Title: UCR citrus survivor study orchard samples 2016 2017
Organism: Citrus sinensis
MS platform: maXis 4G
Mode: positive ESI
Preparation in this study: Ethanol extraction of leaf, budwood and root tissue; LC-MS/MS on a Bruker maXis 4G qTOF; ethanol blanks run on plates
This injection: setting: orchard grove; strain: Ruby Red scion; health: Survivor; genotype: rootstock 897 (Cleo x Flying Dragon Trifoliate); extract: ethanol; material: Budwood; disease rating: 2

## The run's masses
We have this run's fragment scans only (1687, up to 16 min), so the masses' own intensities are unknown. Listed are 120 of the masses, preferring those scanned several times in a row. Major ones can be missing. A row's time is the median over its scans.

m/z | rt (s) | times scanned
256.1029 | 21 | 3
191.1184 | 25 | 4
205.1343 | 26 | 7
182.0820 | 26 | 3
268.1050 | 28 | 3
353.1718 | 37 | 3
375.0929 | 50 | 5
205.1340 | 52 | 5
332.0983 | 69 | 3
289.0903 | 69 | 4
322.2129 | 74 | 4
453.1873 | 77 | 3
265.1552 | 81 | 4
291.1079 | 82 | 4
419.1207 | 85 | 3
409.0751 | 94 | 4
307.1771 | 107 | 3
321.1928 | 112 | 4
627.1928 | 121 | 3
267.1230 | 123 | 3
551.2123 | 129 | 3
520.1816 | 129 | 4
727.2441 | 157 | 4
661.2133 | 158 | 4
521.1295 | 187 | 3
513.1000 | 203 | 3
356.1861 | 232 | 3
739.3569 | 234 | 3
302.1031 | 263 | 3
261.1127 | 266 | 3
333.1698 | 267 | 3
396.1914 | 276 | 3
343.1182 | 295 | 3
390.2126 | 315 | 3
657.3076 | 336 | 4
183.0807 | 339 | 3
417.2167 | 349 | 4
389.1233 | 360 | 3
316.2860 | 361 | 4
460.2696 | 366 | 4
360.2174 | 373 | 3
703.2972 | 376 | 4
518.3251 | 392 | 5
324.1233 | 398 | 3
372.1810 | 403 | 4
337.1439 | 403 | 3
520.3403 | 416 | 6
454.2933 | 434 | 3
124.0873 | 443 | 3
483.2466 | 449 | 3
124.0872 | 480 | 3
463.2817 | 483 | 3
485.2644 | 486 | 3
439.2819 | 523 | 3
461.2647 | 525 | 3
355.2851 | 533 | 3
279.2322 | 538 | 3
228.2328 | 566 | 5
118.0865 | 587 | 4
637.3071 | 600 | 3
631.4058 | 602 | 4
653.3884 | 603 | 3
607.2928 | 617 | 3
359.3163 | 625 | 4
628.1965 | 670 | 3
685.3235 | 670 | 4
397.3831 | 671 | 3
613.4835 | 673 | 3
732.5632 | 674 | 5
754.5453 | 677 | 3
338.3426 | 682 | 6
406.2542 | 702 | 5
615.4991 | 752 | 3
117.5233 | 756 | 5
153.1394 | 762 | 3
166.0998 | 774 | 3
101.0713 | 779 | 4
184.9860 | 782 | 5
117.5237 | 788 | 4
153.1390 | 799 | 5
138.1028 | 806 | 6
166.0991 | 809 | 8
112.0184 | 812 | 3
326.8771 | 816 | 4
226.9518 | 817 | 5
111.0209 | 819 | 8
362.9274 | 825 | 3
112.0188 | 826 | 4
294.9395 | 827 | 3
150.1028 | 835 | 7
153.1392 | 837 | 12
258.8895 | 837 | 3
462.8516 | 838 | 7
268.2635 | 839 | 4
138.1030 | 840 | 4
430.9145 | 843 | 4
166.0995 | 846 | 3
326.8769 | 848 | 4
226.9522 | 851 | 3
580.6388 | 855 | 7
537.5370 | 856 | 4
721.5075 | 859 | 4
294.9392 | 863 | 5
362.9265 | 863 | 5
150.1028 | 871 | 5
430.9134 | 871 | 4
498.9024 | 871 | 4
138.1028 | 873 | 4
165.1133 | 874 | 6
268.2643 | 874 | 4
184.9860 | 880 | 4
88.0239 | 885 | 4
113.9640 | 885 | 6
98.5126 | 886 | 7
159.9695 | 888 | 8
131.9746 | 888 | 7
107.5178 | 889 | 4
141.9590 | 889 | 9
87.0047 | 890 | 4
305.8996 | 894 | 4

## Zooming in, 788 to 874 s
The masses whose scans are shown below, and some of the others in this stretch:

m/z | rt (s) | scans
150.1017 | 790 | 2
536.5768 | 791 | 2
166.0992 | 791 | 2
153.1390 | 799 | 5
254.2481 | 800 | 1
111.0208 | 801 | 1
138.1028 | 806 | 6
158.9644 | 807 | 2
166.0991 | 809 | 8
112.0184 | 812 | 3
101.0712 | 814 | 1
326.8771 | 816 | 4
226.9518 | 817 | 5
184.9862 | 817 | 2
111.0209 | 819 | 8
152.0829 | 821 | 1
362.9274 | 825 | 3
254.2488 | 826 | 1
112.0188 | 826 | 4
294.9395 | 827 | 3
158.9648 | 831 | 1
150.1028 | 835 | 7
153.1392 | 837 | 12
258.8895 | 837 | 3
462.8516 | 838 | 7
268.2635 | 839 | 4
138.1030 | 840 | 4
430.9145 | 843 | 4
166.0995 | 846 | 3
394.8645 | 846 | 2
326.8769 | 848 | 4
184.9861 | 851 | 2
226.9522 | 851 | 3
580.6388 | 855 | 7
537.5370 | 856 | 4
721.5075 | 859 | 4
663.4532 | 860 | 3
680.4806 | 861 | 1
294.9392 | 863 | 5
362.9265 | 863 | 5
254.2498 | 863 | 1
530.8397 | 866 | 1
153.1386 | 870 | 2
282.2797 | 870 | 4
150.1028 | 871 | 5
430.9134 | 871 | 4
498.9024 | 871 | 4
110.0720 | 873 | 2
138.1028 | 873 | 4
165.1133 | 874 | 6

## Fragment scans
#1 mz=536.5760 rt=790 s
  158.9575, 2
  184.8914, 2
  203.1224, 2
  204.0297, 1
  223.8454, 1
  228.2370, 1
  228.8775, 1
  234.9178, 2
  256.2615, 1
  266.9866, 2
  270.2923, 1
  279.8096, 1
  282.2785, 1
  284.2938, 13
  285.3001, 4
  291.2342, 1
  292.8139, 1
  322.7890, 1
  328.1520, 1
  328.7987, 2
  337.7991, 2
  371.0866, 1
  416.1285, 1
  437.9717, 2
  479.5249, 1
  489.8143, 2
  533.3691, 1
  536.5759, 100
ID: Best ion formula, uncertain: C36H74NO+.

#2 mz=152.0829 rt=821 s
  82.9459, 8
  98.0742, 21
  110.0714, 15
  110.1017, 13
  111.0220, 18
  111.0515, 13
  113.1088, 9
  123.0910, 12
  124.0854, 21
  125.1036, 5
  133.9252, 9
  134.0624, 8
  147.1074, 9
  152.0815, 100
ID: Best ion formula, uncertain: C7H10N3O+. This scan alone may not settle the call.

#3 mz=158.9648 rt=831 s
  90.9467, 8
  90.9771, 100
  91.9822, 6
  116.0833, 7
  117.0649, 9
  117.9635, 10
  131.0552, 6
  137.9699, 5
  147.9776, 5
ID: Likely salt cluster ion. Estimated probability 0.80.

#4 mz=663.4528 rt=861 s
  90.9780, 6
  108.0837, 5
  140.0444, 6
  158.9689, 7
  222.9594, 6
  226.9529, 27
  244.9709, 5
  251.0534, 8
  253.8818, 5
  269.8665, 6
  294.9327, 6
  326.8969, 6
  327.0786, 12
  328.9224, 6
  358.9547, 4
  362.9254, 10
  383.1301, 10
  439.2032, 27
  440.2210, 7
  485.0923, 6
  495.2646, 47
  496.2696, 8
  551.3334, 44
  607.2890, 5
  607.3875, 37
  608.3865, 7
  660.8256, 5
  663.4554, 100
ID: Best ion formula, uncertain: C42H64O4P+.

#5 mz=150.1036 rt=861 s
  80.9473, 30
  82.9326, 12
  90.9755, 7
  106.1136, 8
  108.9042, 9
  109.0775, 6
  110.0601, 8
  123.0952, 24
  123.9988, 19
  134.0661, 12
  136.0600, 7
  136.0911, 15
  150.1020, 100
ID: Best ion formula, uncertain: C8H12N3+. This scan alone may not settle the call.

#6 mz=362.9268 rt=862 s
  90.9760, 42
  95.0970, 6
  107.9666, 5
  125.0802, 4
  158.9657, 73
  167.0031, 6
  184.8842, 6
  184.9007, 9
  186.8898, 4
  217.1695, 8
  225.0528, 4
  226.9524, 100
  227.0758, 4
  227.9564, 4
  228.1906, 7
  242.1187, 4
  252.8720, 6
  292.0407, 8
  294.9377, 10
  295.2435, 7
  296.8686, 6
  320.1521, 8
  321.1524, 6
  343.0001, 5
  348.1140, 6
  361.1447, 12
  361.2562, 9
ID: Likely salt cluster ion. Estimated probability 0.80.

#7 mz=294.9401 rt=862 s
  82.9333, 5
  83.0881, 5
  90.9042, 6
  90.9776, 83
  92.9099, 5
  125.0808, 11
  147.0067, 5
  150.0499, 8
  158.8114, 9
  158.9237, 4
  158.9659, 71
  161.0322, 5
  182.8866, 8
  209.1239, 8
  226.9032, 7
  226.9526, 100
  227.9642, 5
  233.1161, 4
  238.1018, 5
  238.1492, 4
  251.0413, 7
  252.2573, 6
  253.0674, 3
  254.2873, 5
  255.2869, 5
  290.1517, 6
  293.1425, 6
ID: Likely salt cluster ion. Estimated probability 0.97.

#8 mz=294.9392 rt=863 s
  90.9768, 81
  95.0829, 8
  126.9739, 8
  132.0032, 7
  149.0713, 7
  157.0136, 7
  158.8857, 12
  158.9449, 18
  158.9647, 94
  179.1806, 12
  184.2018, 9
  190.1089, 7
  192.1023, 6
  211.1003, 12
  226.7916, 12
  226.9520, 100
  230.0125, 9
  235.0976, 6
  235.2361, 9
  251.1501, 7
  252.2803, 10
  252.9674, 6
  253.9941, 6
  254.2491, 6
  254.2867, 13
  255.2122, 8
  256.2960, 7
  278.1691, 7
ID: Likely salt cluster ion. Estimated probability 0.80.

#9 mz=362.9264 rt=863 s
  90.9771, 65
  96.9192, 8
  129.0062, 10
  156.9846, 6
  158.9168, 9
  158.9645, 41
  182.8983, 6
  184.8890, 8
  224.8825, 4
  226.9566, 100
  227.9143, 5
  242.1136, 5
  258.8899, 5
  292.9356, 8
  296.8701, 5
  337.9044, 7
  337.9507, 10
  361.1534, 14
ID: Likely salt cluster ion. Estimated probability 0.80.

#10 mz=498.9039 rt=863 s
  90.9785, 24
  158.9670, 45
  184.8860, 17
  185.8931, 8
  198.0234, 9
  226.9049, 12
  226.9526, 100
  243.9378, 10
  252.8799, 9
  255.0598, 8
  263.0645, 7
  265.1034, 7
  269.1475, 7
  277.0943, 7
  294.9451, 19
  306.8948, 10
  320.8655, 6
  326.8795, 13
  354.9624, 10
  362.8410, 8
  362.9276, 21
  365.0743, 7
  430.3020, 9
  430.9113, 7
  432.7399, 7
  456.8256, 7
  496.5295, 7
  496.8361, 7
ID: Likely salt cluster ion. Estimated probability 0.65.

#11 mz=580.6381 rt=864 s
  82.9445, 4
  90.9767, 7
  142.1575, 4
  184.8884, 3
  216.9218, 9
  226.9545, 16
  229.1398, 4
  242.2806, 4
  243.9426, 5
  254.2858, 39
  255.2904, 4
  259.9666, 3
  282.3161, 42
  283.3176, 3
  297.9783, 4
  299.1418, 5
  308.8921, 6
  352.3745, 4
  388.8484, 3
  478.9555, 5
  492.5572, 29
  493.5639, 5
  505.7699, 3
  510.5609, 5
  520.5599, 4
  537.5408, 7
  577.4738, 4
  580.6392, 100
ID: Likely inorganic or metal-containing ion. Estimated probability 0.65.

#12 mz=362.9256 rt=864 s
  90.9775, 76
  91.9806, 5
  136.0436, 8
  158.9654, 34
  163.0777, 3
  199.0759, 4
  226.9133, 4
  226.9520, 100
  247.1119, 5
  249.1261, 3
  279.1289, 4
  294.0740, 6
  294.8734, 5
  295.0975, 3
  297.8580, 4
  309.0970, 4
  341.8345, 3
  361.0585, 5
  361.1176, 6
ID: Likely salt cluster ion. Estimated probability 0.80.

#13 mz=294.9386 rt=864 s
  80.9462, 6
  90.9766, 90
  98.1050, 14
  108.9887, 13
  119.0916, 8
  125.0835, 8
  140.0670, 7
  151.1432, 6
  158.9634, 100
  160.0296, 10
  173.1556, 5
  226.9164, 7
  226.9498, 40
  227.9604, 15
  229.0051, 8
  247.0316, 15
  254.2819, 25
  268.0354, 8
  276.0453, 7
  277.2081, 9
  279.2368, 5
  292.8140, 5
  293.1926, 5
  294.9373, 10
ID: Likely salt cluster ion. Estimated probability 0.80.

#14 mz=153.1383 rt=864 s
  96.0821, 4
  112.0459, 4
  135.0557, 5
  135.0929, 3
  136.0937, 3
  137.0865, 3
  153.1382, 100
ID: Best ion formula, uncertain: C9H17N2+. This scan alone may not settle the call.

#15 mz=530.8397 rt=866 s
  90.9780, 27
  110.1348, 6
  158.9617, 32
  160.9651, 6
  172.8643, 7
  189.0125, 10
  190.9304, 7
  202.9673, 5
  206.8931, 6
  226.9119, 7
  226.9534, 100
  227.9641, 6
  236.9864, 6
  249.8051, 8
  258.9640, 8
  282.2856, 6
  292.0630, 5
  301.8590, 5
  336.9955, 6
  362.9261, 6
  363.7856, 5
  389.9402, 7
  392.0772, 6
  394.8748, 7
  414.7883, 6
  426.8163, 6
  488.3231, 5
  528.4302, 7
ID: Likely inorganic or metal-containing ion. Estimated probability 0.65.

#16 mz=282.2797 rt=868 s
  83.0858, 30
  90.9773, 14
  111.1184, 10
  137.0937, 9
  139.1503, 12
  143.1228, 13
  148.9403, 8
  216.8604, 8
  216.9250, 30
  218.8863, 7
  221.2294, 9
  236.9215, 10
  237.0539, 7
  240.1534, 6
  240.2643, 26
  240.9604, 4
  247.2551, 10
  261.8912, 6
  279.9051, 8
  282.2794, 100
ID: Best ion formula, uncertain: C18H36NO+.

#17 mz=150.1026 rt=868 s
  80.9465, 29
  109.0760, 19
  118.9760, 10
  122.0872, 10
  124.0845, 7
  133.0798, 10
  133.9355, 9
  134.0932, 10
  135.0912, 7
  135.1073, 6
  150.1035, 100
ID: Best ion formula, uncertain: C8H12N3+.

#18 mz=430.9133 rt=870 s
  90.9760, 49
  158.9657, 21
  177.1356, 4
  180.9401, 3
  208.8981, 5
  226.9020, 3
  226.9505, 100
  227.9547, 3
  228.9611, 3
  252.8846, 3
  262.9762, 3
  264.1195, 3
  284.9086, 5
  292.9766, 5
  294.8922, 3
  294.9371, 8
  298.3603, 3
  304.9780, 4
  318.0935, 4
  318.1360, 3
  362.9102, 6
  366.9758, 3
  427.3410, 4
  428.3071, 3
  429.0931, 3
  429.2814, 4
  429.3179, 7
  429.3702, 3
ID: Likely salt cluster ion. Estimated probability 0.80.

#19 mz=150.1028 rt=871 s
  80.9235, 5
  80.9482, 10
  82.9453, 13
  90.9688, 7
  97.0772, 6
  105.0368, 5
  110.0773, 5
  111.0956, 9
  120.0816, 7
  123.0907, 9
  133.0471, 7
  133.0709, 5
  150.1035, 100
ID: Best ion formula, uncertain: C8H12N3+. This scan alone may not settle the call.

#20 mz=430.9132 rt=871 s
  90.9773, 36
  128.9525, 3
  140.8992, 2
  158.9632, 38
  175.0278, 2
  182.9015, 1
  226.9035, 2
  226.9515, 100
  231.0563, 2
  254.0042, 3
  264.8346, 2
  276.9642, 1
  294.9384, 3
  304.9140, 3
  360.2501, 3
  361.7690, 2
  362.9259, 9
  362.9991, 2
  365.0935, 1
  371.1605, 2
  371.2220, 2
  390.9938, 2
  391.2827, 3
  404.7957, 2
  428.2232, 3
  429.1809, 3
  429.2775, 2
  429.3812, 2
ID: Likely salt cluster ion. Estimated probability 0.80.

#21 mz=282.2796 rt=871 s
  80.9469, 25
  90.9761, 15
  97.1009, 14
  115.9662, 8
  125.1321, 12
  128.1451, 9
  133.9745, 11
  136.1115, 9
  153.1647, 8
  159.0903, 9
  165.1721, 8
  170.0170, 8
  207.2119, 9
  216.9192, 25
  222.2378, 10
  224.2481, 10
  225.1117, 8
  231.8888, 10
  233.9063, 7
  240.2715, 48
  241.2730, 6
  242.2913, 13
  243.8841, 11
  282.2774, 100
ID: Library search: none. No formula scored well. By mass alone: 153.1647 C11H21+, 125.1321 C9H17+, 97.1009 C7H13+.

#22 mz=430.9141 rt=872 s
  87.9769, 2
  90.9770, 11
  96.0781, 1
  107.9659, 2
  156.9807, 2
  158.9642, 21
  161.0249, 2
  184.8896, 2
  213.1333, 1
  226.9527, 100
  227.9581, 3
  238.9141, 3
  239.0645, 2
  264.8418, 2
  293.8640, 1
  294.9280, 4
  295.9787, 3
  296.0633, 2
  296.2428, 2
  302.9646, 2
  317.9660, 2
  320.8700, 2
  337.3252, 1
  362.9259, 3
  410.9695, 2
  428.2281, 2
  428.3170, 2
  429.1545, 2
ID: Likely salt cluster ion. Estimated probability 0.80.

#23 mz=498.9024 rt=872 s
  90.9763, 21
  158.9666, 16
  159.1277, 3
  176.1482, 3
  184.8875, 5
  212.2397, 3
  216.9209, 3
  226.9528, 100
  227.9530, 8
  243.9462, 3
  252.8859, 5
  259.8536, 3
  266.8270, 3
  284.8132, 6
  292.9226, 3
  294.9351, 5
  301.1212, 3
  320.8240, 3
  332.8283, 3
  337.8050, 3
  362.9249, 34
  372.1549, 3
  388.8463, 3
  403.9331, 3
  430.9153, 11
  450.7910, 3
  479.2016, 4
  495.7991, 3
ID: Likely salt cluster ion. Estimated probability 0.80.

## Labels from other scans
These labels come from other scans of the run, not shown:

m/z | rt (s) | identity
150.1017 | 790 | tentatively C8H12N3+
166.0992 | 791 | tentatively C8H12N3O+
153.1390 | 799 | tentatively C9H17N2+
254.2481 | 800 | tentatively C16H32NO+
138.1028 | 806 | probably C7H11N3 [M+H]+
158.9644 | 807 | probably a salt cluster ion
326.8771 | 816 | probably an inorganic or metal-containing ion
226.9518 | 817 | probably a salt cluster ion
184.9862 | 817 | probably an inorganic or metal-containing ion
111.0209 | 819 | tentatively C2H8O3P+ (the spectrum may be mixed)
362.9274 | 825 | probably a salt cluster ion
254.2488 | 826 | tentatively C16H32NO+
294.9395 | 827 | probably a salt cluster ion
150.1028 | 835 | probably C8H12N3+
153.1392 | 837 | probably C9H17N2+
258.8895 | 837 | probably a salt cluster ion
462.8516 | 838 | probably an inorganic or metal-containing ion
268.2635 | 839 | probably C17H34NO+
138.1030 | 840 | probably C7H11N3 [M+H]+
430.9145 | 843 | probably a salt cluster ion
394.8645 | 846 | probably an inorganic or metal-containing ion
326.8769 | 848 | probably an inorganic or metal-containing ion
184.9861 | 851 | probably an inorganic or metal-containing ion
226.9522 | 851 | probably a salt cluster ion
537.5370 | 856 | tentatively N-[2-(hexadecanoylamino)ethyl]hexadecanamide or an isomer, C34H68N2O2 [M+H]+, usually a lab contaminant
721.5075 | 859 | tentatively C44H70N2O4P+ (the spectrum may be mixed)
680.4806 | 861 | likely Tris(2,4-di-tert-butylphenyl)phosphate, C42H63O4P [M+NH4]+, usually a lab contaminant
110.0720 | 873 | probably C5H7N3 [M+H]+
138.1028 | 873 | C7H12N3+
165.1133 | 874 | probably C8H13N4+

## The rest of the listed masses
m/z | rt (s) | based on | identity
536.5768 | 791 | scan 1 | tentatively C36H74NO+
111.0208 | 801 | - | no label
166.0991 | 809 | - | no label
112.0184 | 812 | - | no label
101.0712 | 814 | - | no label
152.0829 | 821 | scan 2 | tentatively C7H10N3O+
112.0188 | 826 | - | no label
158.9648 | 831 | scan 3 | probably a salt cluster ion
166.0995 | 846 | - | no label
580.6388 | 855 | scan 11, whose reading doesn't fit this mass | no label
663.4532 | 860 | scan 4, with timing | probably [M+H]+ of the molecule that gives 680.4806 (likely Tris(2,4-di-tert-butylphenyl)phosphate), usually a lab contaminant
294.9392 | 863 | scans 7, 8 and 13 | probably a salt cluster ion
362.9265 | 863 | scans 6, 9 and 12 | probably a salt cluster ion
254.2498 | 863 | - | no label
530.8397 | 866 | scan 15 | probably an inorganic or metal-containing ion
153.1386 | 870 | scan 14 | tentatively C9H17N2+
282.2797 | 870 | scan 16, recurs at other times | tentatively C18H36NO+ (perhaps background, or a peak's tail)
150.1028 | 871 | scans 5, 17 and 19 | tentatively C8H12N3+
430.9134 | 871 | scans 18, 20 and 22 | probably a salt cluster ion
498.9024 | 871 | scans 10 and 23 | probably a salt cluster ion

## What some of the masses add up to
- At 861 s, 2 masses probably come from one molecule, likely Tris(2,4-di-tert-butylphenyl)phosphate (C42H63O4P), usually a lab contaminant: 680.4806 [M+NH4]+ and 663.4532 [M+H]+.